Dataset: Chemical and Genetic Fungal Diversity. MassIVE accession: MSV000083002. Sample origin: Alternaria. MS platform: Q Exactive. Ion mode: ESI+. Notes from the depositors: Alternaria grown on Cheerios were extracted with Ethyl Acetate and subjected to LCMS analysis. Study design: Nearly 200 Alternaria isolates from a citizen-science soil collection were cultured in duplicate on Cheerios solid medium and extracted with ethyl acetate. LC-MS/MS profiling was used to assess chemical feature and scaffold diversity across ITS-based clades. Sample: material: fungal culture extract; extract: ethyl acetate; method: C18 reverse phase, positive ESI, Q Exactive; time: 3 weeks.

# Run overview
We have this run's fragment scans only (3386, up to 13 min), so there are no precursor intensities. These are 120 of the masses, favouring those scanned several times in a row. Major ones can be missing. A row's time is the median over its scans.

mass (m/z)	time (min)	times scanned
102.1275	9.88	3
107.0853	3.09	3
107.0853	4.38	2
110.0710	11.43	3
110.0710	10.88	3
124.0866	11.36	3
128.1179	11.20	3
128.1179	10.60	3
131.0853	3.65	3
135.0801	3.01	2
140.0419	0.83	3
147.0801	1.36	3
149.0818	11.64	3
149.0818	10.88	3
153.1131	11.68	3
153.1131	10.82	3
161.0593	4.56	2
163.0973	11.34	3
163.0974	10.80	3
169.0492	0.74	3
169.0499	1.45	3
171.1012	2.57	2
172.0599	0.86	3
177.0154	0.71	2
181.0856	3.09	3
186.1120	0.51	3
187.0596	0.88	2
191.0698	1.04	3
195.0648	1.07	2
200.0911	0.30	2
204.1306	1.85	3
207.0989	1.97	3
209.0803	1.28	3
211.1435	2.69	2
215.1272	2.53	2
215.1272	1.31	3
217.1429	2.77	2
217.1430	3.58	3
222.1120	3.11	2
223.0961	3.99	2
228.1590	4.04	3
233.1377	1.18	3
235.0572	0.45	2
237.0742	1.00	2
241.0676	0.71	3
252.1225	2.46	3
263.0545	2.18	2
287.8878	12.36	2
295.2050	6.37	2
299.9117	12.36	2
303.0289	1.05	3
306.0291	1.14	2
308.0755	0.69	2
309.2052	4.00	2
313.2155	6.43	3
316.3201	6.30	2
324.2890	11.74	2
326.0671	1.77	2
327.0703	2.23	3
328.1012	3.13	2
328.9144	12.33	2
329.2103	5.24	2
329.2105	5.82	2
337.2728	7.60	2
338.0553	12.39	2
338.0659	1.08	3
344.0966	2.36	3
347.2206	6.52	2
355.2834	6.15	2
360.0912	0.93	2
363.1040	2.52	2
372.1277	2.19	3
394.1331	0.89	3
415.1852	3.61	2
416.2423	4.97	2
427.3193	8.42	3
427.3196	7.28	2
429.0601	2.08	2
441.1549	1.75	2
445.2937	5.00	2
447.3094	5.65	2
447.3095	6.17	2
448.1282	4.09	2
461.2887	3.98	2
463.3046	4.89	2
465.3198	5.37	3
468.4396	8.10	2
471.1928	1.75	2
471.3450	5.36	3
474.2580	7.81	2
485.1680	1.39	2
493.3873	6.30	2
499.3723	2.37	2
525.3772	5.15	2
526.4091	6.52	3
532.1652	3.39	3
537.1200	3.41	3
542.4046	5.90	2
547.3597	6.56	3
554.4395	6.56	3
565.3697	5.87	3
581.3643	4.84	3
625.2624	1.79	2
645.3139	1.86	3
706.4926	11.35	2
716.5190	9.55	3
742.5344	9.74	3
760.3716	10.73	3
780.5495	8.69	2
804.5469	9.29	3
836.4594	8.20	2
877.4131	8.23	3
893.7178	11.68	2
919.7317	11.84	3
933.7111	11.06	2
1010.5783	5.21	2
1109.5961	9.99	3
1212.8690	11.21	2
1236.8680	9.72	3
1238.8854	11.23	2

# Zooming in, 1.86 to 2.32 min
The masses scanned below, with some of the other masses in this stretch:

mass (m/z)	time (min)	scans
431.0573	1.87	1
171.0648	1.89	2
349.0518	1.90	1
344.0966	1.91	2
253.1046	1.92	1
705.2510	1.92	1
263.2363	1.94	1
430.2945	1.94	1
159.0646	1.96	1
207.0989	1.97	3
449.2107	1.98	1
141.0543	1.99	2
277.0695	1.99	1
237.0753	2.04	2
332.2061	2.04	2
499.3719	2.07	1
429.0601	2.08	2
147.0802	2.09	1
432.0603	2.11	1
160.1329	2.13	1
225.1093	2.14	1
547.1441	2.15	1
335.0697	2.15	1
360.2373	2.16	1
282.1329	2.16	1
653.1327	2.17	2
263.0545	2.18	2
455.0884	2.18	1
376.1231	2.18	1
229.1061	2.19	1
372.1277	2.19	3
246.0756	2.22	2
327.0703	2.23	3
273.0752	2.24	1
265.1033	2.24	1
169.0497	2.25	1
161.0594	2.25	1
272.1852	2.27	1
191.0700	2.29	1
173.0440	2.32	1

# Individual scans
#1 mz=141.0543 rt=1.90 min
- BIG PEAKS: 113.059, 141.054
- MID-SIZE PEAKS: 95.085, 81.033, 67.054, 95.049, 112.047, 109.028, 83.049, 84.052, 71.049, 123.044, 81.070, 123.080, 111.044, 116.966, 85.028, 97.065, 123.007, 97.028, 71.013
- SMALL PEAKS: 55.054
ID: Mass differences fit CO to 113.059, CH2O2 to 95.049, C2H4O2 to 81.033, C2H2O3 to 67.054. C7H9O3+; most likely C7H8O3 as [M+H]+. No structure assigned.

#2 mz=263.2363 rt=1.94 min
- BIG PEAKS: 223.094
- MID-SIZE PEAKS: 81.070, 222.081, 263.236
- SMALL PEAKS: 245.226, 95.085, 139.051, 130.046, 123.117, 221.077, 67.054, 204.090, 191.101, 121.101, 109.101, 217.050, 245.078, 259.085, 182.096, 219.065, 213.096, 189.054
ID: Ion formula C18H31O+; adduct and structure open. This scan alone may not settle the call. Some main peaks are unassigned, so the spectrum may be mixed.

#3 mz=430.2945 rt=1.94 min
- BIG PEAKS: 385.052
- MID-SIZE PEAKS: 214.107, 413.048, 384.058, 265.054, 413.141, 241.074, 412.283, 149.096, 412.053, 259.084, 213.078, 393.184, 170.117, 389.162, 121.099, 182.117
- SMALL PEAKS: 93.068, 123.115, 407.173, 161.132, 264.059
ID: Mass differences fit H2O to 412.283. Ion formula C26H40NO4+; adduct and structure open. Some main peaks are unassigned, so the spectrum may be mixed.

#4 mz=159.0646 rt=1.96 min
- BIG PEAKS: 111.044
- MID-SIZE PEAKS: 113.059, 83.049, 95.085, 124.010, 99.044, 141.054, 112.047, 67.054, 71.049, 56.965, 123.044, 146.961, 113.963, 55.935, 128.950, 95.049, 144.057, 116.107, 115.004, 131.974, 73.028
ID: Mass differences fit H2O to 141.054, 2 H2O to 123.044, CH2O2 to 113.059, C2H4O2 to 99.044. C7H11O4+; most likely C7H10O4 as [M+H]+. No structure assigned.

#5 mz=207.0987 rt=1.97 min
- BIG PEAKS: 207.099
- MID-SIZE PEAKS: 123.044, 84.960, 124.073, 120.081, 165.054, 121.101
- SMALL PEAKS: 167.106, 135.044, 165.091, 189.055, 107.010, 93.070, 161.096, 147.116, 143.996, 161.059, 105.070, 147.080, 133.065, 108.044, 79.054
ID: Fragments with one fitting formula: 93.070 C7H9+, 79.054 C6H7+.

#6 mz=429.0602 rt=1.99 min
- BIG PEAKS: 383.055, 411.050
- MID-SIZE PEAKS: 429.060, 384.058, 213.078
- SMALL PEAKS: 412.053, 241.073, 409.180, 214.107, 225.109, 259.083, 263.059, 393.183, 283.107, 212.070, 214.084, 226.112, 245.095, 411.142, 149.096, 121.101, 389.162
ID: Mass differences fit H2O to 411.050, CH2O2 to 383.055.

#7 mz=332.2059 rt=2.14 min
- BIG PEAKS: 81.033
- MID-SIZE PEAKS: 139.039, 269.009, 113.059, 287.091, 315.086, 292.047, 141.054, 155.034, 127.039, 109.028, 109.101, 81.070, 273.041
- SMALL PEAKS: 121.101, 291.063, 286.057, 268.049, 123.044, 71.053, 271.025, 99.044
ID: Best ion formula, uncertain: C16H30NO6+. This scan alone may not settle the call.

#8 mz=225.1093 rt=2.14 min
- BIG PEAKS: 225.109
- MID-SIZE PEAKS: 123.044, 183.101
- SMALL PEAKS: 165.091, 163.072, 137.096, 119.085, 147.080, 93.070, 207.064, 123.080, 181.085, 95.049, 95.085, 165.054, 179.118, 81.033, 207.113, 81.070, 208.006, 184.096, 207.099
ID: C10H18NaO4+; most likely C10H18O4 as [M+Na]+. No structure assigned. This ion alone may not settle the call.

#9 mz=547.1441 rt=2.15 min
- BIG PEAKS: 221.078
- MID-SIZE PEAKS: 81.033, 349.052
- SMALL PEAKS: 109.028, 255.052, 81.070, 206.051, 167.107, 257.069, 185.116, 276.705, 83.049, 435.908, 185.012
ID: Fragments with one fitting formula: 109.028 C6H5O2+, 81.033 C5H5O+.

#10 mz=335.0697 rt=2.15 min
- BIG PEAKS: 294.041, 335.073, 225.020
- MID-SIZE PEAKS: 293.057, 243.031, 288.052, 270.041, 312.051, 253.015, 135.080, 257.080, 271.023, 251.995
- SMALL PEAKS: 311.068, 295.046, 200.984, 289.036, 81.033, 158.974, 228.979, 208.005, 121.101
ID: Fragments with one fitting formula: 135.080 C9H11O+, 81.033 C5H5O+.

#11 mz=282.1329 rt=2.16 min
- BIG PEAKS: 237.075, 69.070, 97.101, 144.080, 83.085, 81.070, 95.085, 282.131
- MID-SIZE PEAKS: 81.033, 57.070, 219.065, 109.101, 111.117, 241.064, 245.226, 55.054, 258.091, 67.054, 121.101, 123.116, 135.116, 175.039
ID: Mass differences fit C2H7N to 237.075. Best ion formula, uncertain: C14H20NO5+.

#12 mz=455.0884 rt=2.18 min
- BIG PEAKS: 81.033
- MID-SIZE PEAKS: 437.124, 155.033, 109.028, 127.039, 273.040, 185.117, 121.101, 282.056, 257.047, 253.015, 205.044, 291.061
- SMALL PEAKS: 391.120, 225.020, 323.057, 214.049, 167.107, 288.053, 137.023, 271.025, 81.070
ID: Fragments with one fitting formula: 167.107 C10H15O2+, 155.033 C7H7O4+, 127.039 C6H7O3+, 109.028 C6H5O2+, 81.033 C5H5O+.

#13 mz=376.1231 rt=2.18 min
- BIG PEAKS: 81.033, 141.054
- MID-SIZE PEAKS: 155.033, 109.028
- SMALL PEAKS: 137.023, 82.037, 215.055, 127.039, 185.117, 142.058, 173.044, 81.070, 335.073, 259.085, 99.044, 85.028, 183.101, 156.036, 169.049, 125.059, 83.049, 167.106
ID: C15H22NO10+; most likely C15H18O10 as [M+NH4]+. No structure assigned.

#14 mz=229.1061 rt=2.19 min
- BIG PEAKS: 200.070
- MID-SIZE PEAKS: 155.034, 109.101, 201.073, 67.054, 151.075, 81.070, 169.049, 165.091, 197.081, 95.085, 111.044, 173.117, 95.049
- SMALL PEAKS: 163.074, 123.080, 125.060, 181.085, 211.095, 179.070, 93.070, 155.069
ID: Mass differences fit CH4O to 197.081, CH2O2 + H2O to 165.091, C6H10O5 to 67.054. C11H17O5+; most likely C11H16O5 as [M+H]+. No structure assigned.

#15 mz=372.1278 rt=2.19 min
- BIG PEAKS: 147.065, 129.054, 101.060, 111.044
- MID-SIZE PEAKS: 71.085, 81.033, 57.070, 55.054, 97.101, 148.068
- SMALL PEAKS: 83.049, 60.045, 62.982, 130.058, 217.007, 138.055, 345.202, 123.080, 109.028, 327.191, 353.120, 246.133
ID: The ion is best explained as C16H22NO9+.

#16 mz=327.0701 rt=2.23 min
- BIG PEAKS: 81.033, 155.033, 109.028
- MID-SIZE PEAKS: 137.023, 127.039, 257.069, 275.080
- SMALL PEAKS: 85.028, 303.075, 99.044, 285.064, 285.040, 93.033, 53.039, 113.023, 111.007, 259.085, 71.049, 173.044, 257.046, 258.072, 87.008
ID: Best ion formula, uncertain: C14H15O9+.

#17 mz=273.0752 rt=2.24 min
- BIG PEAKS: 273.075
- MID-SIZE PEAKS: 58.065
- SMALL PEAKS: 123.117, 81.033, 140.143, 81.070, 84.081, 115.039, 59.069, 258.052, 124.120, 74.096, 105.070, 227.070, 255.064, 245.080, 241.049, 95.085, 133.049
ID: Best ion formula, uncertain: C15H13O5+.

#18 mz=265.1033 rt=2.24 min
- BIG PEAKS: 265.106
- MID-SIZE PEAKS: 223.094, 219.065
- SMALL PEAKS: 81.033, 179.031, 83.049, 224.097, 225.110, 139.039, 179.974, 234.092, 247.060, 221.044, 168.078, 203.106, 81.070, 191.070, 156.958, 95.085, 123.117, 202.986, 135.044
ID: Mass differences fit C2H2O to 223.094. Fragments with one fitting formula: 139.039 C7H7O3+, 95.085 C7H11+, 83.049 C5H7O+, 81.070 C6H9+, 81.033 C5H5O+.

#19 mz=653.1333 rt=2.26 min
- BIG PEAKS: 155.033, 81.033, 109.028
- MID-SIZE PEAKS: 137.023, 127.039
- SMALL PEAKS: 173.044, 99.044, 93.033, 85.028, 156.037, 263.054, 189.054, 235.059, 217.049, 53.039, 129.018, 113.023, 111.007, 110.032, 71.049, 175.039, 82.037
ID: Level 4: C28H28O18 | [M+H]+.

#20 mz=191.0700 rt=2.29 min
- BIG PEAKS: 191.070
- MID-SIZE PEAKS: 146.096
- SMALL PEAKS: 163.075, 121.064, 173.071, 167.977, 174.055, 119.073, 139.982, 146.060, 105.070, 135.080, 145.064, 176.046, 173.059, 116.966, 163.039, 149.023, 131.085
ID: Mass differences fit CO to 163.075. Ion formula C11H11O3+; adduct and structure open.

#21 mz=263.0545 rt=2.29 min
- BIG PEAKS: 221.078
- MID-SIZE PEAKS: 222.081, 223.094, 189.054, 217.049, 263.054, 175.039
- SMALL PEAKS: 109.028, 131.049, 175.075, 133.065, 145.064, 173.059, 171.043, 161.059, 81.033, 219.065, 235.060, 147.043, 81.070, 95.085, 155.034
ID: Mass differences fit CH2O2 to 217.049, C2H2O3 to 189.054. Best ion formula, uncertain: C13H11O6+. This ion alone may not settle the call. Some main peaks are unassigned, so the spectrum may be mixed.

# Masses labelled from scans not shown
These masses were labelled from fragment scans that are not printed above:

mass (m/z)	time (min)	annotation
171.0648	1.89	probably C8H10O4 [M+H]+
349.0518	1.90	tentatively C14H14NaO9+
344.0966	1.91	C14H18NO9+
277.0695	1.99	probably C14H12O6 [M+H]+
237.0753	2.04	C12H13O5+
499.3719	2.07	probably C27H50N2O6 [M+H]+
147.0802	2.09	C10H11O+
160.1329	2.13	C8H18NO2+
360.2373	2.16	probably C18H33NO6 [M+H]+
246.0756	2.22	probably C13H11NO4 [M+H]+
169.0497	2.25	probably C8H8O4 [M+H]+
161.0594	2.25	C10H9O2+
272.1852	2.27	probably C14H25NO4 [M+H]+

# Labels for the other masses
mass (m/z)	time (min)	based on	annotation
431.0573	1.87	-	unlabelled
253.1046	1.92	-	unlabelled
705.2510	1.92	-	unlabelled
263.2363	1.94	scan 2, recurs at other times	probably C18H31O+ (the spectrum may be mixed) (perhaps background, or a peak's tail)
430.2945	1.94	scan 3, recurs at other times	probably C26H40NO4+ (the spectrum may be mixed) (perhaps background, or a peak's tail)
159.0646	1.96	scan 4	probably C7H10O4 [M+H]+
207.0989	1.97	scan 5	unlabelled
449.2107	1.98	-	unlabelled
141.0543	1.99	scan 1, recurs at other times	probably C7H8O3 [M+H]+ (perhaps background, or a peak's tail)
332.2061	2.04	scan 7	tentatively C16H30NO6+
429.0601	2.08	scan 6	unlabelled
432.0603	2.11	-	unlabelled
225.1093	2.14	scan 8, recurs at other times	probably C10H18O4 [M+Na]+ (perhaps background, or a peak's tail)
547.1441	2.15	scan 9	unlabelled
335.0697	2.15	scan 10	unlabelled
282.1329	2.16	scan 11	tentatively C14H20NO5+
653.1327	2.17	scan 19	probably C28H28O18 [M+H]+
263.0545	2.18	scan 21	tentatively C13H11O6+ (the spectrum may be mixed)
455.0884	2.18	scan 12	unlabelled
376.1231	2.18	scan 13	probably C15H18O10 [M+NH4]+
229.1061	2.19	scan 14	probably C11H16O5 [M+H]+
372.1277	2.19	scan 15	C16H22NO9+
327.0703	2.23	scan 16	tentatively C14H15O9+
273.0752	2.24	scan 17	tentatively C15H13O5+
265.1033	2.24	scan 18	unlabelled
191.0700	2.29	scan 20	probably C11H11O3+
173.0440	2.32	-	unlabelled